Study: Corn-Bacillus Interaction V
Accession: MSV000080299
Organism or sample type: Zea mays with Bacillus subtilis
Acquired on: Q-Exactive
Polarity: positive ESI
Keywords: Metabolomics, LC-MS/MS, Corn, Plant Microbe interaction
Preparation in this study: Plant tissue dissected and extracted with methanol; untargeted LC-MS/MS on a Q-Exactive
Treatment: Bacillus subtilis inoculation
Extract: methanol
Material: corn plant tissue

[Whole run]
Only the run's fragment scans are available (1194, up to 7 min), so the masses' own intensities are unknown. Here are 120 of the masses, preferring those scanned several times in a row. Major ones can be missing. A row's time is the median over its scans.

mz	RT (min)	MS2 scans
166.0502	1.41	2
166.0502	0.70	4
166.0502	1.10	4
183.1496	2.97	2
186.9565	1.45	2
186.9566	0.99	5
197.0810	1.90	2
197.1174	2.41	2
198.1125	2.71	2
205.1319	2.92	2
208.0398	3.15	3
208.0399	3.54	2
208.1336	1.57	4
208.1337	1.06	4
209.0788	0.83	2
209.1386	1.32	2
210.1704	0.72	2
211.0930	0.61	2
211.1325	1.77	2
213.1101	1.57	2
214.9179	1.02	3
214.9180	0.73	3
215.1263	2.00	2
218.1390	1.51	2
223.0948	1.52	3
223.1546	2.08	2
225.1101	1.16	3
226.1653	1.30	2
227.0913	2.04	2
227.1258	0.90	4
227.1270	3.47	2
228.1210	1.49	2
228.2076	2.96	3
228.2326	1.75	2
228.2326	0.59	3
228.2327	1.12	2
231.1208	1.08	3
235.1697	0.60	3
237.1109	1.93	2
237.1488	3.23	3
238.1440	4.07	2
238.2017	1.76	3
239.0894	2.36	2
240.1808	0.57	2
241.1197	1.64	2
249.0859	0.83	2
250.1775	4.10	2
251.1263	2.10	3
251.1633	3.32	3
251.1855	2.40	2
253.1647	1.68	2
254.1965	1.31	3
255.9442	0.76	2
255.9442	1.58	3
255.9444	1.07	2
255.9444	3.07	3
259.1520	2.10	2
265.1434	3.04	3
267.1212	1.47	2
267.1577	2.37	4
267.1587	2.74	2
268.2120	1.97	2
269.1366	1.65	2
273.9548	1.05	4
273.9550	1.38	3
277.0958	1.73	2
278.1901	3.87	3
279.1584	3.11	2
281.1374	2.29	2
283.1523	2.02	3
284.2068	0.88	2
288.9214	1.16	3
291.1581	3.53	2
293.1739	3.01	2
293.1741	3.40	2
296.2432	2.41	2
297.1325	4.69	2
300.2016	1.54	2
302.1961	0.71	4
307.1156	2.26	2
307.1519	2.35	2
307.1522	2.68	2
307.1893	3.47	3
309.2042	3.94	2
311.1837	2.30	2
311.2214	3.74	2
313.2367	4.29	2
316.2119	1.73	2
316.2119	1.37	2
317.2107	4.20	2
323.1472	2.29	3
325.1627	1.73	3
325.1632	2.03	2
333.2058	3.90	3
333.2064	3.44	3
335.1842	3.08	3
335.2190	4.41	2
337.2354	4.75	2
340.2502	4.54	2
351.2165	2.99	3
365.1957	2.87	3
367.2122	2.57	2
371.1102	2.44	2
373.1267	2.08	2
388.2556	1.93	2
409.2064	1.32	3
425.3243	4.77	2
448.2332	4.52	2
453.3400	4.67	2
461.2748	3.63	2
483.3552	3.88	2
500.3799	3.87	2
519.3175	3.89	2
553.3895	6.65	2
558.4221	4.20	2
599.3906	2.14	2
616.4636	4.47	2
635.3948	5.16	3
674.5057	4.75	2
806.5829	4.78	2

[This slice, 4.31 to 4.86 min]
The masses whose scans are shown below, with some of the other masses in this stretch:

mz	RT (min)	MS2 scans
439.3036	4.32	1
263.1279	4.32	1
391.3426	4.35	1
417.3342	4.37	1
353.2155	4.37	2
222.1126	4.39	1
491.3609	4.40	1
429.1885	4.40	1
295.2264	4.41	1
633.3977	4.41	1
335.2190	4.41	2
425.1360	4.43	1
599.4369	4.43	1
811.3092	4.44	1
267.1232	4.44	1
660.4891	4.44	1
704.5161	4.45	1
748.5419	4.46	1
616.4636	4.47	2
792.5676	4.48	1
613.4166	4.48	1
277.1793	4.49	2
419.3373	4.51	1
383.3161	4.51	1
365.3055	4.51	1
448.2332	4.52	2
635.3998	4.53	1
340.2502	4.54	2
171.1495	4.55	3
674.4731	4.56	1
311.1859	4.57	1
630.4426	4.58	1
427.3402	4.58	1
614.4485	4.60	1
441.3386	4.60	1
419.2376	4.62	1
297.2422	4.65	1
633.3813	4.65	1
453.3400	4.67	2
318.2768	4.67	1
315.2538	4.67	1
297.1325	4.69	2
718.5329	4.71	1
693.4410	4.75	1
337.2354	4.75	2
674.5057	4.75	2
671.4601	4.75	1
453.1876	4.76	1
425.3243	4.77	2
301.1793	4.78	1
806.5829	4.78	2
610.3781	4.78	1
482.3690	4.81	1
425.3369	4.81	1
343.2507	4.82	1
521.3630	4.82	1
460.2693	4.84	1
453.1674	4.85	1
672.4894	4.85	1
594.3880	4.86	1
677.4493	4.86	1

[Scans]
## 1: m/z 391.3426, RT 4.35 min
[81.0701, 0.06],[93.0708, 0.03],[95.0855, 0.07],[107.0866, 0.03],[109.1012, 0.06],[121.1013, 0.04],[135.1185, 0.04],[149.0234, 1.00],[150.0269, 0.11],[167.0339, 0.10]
Low-mass fragments fit 109.1012 C8H13+, 95.0855 C7H11+, 81.0701 C6H9+.

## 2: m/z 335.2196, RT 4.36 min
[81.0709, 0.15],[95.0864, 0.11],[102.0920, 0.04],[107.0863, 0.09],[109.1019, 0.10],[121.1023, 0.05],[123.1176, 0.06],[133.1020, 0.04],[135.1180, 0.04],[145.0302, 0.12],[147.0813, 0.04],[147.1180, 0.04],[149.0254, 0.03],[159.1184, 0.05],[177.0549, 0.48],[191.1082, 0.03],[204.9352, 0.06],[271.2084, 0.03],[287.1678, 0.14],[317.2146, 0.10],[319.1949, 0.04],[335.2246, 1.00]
Low-mass fragments fit 135.1180 C10H15+, 133.1020 C10H13+, 123.1176 C9H15+, 121.1023 C9H13+, 109.1019 C8H13+, 107.0863 C8H11+, 102.0920 C5H12NO+, 95.0864 C7H11+, 81.0709 C6H9+. Ranked ion formulas (unconfirmed): C20H31O4+ 0.15.

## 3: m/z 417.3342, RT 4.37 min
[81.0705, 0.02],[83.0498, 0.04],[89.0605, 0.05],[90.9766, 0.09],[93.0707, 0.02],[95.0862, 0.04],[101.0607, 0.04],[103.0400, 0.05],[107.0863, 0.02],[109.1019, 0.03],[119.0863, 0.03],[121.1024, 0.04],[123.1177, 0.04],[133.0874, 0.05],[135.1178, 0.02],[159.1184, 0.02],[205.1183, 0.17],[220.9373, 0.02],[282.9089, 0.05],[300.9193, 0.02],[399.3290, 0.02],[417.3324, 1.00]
Low-mass fragments fit 135.1178 C10H15+, 123.1177 C9H15+, 121.1024 C9H13+, 119.0863 C9H11+, 109.1019 C8H13+, 107.0863 C8H11+, 101.0607 C5H9O2+, 95.0862 C7H11+, 93.0707 C7H9+, 89.0605 C4H9O2+, 83.0498 C5H7O+, 81.0705 C6H9+. Often a marker: 89.0605 (polyethylene glycol unit); isomers are possible.

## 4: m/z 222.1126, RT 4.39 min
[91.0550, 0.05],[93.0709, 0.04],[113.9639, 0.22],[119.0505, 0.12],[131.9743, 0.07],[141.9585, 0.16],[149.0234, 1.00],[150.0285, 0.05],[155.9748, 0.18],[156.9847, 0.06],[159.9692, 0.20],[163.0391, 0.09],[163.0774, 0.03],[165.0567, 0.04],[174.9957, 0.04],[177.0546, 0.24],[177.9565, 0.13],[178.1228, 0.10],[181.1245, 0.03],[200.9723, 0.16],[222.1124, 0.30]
The ion is C12H16NO3+. A better scan would help confirm this. Confidence 0.98.
Peak assignments: 222.1124 = C12H16NO3+ (precursor) | 178.1228 = C11H16NO+ (loss of CO2) | 177.0546 = C10H9O3+ (loss of C2H7N) | 163.0391 = C9H7O3+ (loss of C3H9N) | 149.0234 = C8H5O3+ (loss of C4H11N) | 91.0550 = C7H7+ (loss of C5H9NO3)

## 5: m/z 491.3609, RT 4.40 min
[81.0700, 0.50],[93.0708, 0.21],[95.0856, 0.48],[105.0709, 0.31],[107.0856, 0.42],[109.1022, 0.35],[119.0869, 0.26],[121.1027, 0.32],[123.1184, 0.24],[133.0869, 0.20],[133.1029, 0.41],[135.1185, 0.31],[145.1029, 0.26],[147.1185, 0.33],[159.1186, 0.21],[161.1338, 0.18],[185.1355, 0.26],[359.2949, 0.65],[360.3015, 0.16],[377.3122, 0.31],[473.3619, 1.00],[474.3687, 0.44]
Low-mass fragments fit 161.1338 C12H17+, 109.1022 C8H13+, 107.0856 C8H11+, 105.0709 C8H9+, 95.0856 C7H11+, 93.0708 C7H9+, 81.0700 C6H9+.

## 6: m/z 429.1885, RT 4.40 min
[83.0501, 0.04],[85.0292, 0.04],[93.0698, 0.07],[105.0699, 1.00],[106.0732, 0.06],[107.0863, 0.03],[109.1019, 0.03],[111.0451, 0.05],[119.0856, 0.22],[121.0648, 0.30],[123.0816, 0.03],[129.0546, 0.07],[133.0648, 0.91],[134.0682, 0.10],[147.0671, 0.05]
Tentative composition C24H29O7+. Confidence 0.88.
Peak assignments: 133.0648 = C9H9O+ | 129.0546 = C6H9O3+ | 121.0648 = C8H9O+ | 119.0856 = C9H11+ | 111.0451 = C6H7O2+ | 105.0699 = C8H9+ | 93.0698 = C7H9+

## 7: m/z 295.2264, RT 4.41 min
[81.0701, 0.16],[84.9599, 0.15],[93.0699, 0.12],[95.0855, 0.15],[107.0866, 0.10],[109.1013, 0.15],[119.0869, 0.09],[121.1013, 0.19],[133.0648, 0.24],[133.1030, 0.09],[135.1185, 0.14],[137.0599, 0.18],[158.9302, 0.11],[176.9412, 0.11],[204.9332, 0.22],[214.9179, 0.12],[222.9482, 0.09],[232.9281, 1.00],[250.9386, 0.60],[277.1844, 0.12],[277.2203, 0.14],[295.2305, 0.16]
Tentative composition C18H31O3+. Some main peaks are unassigned, so the spectrum may be mixed.

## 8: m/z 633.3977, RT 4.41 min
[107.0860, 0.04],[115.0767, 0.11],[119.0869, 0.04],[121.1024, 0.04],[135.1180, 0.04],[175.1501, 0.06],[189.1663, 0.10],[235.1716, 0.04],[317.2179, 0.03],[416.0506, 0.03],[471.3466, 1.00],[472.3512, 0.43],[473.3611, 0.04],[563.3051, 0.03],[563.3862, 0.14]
Tentative composition C36H57O9+. Confidence 0.51.
Peak assignments: 471.3466 = C30H47O4+ (loss of C6H10O5) | 135.1180 = C10H15+ | 115.0767 = C6H11O2+ | 107.0860 = C8H11+

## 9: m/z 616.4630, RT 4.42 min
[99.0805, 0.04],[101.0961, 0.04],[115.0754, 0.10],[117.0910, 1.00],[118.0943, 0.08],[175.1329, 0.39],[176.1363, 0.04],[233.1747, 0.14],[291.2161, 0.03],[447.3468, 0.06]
PPG (10), CC(O)COC(C)COC(C)COC(C)COC(C)COC(C)COC(C)COC(C)COC(C)COC(C)CO or a close isomer (C30H62O11, [M+NH4]+). Confidence 0.94. Likely class: Organooxygen compounds.
Peak assignments: 233.1747 = C12H25O4+ | 175.1329 = C9H19O3+ | 117.0910 = C6H13O2+ | 115.0754 = C6H11O2+ | 99.0805 = C6H11O+
Candidates for C30H62O11 [M+NH4]+, with the chance of each: PPG (10), CC(O)COC(C)COC(C)COC(C)COC(C)COC(C)COC(C)COC(C)COC(C)COC(C)CO: 48% | CC(O)COC(C)COC(C)COC(C)COC(C)COCC(C)OCC(C)OCC(C)OCC(C)OCC(C)O: 10% | not listed: 42%

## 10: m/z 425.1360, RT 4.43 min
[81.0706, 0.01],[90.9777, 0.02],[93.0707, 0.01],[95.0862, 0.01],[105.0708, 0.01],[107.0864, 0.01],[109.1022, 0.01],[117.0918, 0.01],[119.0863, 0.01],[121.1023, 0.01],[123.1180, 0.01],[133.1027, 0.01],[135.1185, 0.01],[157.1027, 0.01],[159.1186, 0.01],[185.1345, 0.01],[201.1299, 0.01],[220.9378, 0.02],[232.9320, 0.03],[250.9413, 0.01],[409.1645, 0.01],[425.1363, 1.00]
Tentative composition C20H27KNaO6+. Another ion of the same compound would help confirm this.

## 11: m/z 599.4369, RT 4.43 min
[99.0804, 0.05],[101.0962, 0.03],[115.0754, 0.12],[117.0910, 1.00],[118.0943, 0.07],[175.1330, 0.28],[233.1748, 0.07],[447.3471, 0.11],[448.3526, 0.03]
Elutes with scan 9, and together they fit one molecule, C30H62O11, as [M+NH4]+ there and [M+H]+ here. [M+H]+ of C30H62O11; best candidate, uncertain: PPG (10), CC(O)COC(C)COC(C)COC(C)COC(C)COC(C)COC(C)COC(C)COC(C)COC(C)CO. Confidence 0.51.
Peak assignments: 233.1748 = C12H25O4+ | 175.1330 = C9H19O3+ | 117.0910 = C6H13O2+ | 115.0754 = C6H11O2+ | 99.0804 = C6H11O+
Candidates for C30H62O11 [M+H]+, with the chance of each: PPG (10), CC(O)COC(C)COC(C)COC(C)COC(C)COC(C)COC(C)COC(C)COC(C)COC(C)CO: 51% | CC(O)COC(C)COC(C)COC(C)COC(C)COCC(C)OCC(C)OCC(C)OCC(C)OCC(C)O: 9% | not listed: 40%

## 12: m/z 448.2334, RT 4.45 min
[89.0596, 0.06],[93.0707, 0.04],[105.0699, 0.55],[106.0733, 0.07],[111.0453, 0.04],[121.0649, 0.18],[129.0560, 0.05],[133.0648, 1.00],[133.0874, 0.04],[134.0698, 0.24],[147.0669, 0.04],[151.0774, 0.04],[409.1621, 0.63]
C24H34NO7+; most likely C24H30O7 as [M+NH4]+. No structure assigned. A better scan would help confirm this. Confidence 0.81.
Peak assignments: 133.0648 = C9H9O+ | 129.0560 = C6H9O3+ | 121.0649 = C8H9O+ | 105.0699 = C8H9+ | 93.0707 = C7H9+

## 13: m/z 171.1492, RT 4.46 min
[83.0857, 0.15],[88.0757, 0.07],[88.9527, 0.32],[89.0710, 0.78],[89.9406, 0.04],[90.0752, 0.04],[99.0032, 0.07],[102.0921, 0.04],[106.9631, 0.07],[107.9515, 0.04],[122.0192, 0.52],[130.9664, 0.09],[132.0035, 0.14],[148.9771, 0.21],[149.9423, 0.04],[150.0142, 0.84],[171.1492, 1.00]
Tentative composition C9H19N2O+. This spectrum alone may not be enough to confirm it. Some main peaks are unassigned, so the spectrum may be mixed.

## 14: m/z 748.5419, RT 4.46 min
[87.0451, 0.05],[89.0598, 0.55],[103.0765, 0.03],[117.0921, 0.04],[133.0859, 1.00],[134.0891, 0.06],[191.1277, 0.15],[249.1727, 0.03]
Tentative composition C36H78NO14+. Confidence 0.53. Likely class: Organooxygen compounds.
Peak assignments: 191.1277 = C9H19O4+ | 133.0859 = C6H13O3+ | 117.0921 = C6H13O2+ | 89.0598 = C4H9O2+ | 87.0451 = C4H7O2+

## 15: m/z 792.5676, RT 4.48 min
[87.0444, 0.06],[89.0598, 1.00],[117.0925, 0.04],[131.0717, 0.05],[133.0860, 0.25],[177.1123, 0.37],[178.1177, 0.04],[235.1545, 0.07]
Low-mass fragments fit 89.0598 C4H9O2+, 87.0444 C4H7O2+. Often a marker: 89.0598 (polyethylene glycol unit); isomers are possible.

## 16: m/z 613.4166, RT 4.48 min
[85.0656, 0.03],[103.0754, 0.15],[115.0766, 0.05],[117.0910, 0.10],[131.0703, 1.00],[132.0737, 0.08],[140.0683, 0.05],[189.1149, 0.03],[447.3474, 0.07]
C30H61O12+; most likely C30H60O12 as [M+H]+. No structure assigned. Confidence 0.83.
Peak assignments: 447.3474 = C28H47O4+ | 131.0703 = C6H11O3+ | 117.0910 = C6H13O2+ | 115.0766 = C6H11O2+ | 103.0754 = C5H11O2+
Candidates for C30H60O12 [M+H]+, with the chance of each: CC(O)COC(C)COC(C)COC(C)COC(C)COC(C)COC(C)COC(C)COC(C)COC(C)C(=O)O (in silico): 14% | CC(O)COC(C)COC(C)COC(C)COC(C)COC(C)COC(C)COC(C)COC(C)COCCC(=O)O: 12% | not listed: 74%

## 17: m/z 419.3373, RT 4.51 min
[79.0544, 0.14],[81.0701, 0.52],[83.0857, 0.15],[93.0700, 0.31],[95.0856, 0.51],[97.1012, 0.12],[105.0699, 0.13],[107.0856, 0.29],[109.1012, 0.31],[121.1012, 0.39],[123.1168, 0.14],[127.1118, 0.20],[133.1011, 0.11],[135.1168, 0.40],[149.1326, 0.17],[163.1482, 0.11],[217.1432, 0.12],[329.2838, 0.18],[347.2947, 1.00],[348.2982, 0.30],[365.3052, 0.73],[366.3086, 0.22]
Precursor loses 3 H2O to 365.3052. Low-mass fragments fit 163.1482 C12H19+, 149.1326 C11H17+, 135.1168 C10H15+, 133.1011 C10H13+, 123.1168 C9H15+, 121.1012 C9H13+, 109.1012 C8H13+, 107.0856 C8H11+, 105.0699 C8H9+, 97.1012 C7H13+, 95.0856 C7H11+, 93.0700 C7H9+, 83.0857 C6H11+, 81.0701 C6H9+, 79.0544 C6H7+. Ranked ion formulas (unconfirmed): C23H47O6+ 0.44.

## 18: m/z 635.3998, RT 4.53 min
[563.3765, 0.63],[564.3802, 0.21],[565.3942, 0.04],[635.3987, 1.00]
Comes out with scan 16, and together they fit one molecule, C30H60O12, as [M+H]+ there and [M+Na]+ here. So this ion is probably C30H60NaO12+.
Peak assignments: 635.3987 = C30H60NaO12+ (precursor) | 565.3942 = C29H57O10+ (loss of CH3NaO2)

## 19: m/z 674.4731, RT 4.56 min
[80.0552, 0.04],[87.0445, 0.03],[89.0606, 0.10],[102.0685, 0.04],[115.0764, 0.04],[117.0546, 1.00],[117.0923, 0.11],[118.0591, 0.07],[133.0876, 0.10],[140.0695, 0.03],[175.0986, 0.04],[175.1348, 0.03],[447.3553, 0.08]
Tentative composition C32H68NO13+. Confidence 0.51.
Peak assignments: 117.0923 = C6H13O2+ | 117.0546 = C5H9O3+ | 89.0606 = C4H9O2+

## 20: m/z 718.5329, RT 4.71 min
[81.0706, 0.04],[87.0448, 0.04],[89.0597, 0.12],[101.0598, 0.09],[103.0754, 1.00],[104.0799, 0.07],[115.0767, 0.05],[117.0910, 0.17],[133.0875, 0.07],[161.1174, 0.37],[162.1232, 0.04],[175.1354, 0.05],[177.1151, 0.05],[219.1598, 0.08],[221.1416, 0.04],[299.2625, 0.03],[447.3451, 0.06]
C35H76NO13+; most likely C35H72O13 as [M+NH4]+. No structure assigned. Confidence 0.87.
Peak assignments: 219.1598 = C11H23O4+ | 161.1174 = C8H17O3+ | 117.0910 = C6H13O2+ | 103.0754 = C5H11O2+ | 101.0598 = C5H9O2+ | 89.0597 = C4H9O2+
Candidates for C35H72O13 [M+NH4]+, with the chance of each: CC(O)COC(C)COC(C)COC(C)COC(C)COC(C)COC(C)COC(C)COC(C)COC(C)COC(C)COCCO (in silico): 13% | CC(CO)OCC(C)OCC(C)OCC(C)OCC(C)OCC(C)OCC(C)OCC(C)OCC(C)OCC(C)OCC(C)OCCO (in silico): 5% | not listed: 82%

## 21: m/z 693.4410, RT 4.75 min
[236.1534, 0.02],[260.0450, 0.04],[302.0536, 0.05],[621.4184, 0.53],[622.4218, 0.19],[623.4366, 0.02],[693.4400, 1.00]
C33H66NaO13+; most likely C33H66O13 as [M+Na]+. No structure assigned. Another ion of the same compound would help confirm this. Confidence 0.88.
Peak assignments: 693.4400 = C33H66NaO13+ (precursor) | 623.4366 = C32H63O11+ (loss of CH3NaO2)

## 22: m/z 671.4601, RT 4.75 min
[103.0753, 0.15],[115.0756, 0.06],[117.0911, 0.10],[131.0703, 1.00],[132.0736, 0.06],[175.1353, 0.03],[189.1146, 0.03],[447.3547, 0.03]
Appears at about the same time as scan 21, and together they fit one molecule, C33H66O13, as [M+Na]+ there and [M+H]+ here. So this ion is probably C33H67O13+.
Peak assignments: 131.0703 = C6H11O3+ | 117.0911 = C6H13O2+ | 115.0756 = C6H11O2+ | 103.0753 = C5H11O2+

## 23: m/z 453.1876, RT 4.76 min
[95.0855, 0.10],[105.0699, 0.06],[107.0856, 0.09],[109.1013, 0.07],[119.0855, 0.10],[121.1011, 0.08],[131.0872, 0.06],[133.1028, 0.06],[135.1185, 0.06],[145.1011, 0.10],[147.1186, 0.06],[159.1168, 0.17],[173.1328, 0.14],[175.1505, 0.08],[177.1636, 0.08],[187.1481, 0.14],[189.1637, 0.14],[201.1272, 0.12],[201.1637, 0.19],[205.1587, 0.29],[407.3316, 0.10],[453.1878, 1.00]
Tentative composition C24H30NaO7+. Another ion of the same compound would help confirm this. Confidence 0.76.
Peak assignments: 453.1878 = C24H30NaO7+ (precursor) | 205.1587 = C14H21O+ | 201.1637 = C15H21+ | 201.1272 = C14H17O+ | 189.1637 = C14H21+ | 187.1481 = C14H19+ | 177.1636 = C13H21+ | 173.1328 = C13H17+ | 159.1168 = C12H15+ | 145.1011 = C11H13+ | 121.1011 = C9H13+ | 119.0855 = C9H11+ | 109.1013 = C8H13+ | 107.0856 = C8H11+ | 105.0699 = C8H9+ | 95.0855 = C7H11+

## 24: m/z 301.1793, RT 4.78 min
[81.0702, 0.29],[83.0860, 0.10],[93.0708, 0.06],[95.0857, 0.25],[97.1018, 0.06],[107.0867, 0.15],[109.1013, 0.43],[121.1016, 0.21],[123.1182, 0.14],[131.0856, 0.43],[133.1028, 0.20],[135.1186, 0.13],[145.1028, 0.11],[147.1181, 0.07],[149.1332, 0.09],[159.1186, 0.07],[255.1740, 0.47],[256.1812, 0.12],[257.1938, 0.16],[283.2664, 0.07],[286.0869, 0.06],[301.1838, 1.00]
Precursor loses CH2O2 to 255.1740. Ranked ion formulas (unconfirmed): C19H25O3+ 0.81. If C19H25O3+: peaks explained: 255.1740 C18H23O+, 149.1332 C11H17+, 147.1181 C11H15+, 131.0856 C10H11+, 121.1016 C9H13+, 109.1013 C8H13+, 107.0867 C8H11+, 97.1018 C7H13+, 95.0857 C7H11+, 93.0708 C7H9+, 83.0860 C6H11+, 81.0702 C6H9+. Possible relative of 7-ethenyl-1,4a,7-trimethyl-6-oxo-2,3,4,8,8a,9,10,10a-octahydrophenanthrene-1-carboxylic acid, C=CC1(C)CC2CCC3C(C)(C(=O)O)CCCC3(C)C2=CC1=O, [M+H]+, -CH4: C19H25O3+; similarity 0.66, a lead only.

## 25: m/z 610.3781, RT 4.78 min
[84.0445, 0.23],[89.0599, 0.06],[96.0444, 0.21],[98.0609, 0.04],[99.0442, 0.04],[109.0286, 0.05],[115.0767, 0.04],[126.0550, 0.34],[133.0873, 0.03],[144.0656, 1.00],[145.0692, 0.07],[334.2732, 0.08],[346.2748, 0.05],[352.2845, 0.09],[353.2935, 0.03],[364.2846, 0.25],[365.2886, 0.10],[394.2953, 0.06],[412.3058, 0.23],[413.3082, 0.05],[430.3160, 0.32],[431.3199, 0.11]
Precursor loses C6H12O6 to 430.3160. Low-mass fragments fit 144.0656 C6H10NO3+, 89.0599 C4H9O2+, 84.0445 C4H6NO+. Often a marker: 84.0445 (glutamate or glutamine fragment); isomers are possible. Ranked ion formulas (unconfirmed): C33H56NO7S+ 0.27.

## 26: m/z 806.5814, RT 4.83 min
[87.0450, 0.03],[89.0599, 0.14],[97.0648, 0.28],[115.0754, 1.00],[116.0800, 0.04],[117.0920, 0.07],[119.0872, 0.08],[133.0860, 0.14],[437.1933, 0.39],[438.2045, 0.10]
Low-mass fragments fit 117.0920 C6H13O2+, 89.0599 C4H9O2+.

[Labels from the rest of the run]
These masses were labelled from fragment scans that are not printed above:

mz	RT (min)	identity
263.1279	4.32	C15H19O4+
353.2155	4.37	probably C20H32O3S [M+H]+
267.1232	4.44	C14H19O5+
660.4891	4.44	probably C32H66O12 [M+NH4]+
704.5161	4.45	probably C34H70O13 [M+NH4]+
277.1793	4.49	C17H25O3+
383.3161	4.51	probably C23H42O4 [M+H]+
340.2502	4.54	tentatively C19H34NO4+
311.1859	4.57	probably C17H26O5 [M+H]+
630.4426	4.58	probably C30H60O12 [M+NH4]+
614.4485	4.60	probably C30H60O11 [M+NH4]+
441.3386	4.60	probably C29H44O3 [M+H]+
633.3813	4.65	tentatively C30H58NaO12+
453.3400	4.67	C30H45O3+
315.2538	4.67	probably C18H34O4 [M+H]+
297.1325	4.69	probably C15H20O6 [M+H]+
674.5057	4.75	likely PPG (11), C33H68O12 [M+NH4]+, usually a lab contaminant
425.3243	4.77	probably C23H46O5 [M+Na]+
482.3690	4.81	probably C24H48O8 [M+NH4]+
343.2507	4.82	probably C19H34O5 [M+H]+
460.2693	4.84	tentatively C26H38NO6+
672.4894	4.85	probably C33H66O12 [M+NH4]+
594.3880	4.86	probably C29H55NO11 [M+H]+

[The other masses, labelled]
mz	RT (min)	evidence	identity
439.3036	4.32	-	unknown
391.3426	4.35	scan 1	unknown
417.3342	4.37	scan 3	unknown
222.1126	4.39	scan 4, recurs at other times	probably C12H16NO3+ (perhaps background, or a peak's tail)
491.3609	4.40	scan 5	unknown
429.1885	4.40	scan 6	tentatively C24H29O7+
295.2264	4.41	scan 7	tentatively C18H31O3+ (the spectrum may be mixed)
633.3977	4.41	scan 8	tentatively C36H57O9+
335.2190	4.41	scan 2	unknown
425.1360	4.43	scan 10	tentatively C20H27KNaO6+
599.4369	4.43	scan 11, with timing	probably [M+H]+ of the molecule that gives 616.4636 (PPG (10) or an isomer), usually a lab contaminant
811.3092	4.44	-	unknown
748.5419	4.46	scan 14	tentatively C36H78NO14+
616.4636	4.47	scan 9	PPG (10) or an isomer, C30H62O11 [M+NH4]+, usually a lab contaminant
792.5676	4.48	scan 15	unknown
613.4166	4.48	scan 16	probably C30H60O12 [M+H]+
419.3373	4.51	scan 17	unknown
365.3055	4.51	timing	probably [M+H-H2O]+ of the molecule that gives 383.3161 (C23H42O4)
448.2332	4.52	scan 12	probably C24H30O7 [M+NH4]+
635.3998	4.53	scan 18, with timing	probably [M+Na]+ of the molecule that gives 613.4166 (C30H60O12)
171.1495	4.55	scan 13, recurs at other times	tentatively C9H19N2O+ (the spectrum may be mixed) (perhaps background, or a peak's tail)
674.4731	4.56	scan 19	tentatively C32H68NO13+
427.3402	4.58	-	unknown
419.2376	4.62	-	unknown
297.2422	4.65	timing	probably [M+H-H2O]+ of the molecule that gives 315.2538 (C18H34O4)
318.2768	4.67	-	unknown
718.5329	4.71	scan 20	probably C35H72O13 [M+NH4]+
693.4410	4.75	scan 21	probably C33H66O13 [M+Na]+
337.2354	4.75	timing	probably [M+Na]+ of the molecule that gives 315.2538 (C18H34O4)
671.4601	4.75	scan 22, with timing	probably [M+H]+ of the molecule that gives 693.4410 (C33H66O13)
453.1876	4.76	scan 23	tentatively C24H30NaO7+
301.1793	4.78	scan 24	unknown
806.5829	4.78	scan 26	unknown
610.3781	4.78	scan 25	unknown
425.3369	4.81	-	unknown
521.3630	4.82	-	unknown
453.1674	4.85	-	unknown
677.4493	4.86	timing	probably [M+Na]+ of the molecule that gives 672.4894 (C33H66O12)

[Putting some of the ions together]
- At 4.47 min, 2 masses probably come from one molecule, PPG (10) or an isomer (C30H62O11), usually a lab contaminant: 616.4636 [M+NH4]+ and 599.4369 [M+H]+.
- At 4.48 min, 2 masses probably come from one molecule, C30H60O12: 613.4166 [M+H]+ and 635.3998 [M+Na]+.
- At 4.51 min, 2 masses probably come from one molecule, C23H42O4: 383.3161 [M+H]+ and 365.3055 [M+H-H2O]+.
- At 4.67 min, 3 masses probably come from one molecule, C18H34O4: 315.2538 [M+H]+, 337.2354 [M+Na]+ and 297.2422 [M+H-H2O]+.
- At 4.75 min, 2 masses probably come from one molecule, C33H66O13: 693.4410 [M+Na]+ and 671.4601 [M+H]+.
- At 4.85 min, 2 masses probably come from one molecule, C33H66O12: 672.4894 [M+NH4]+ and 677.4493 [M+Na]+.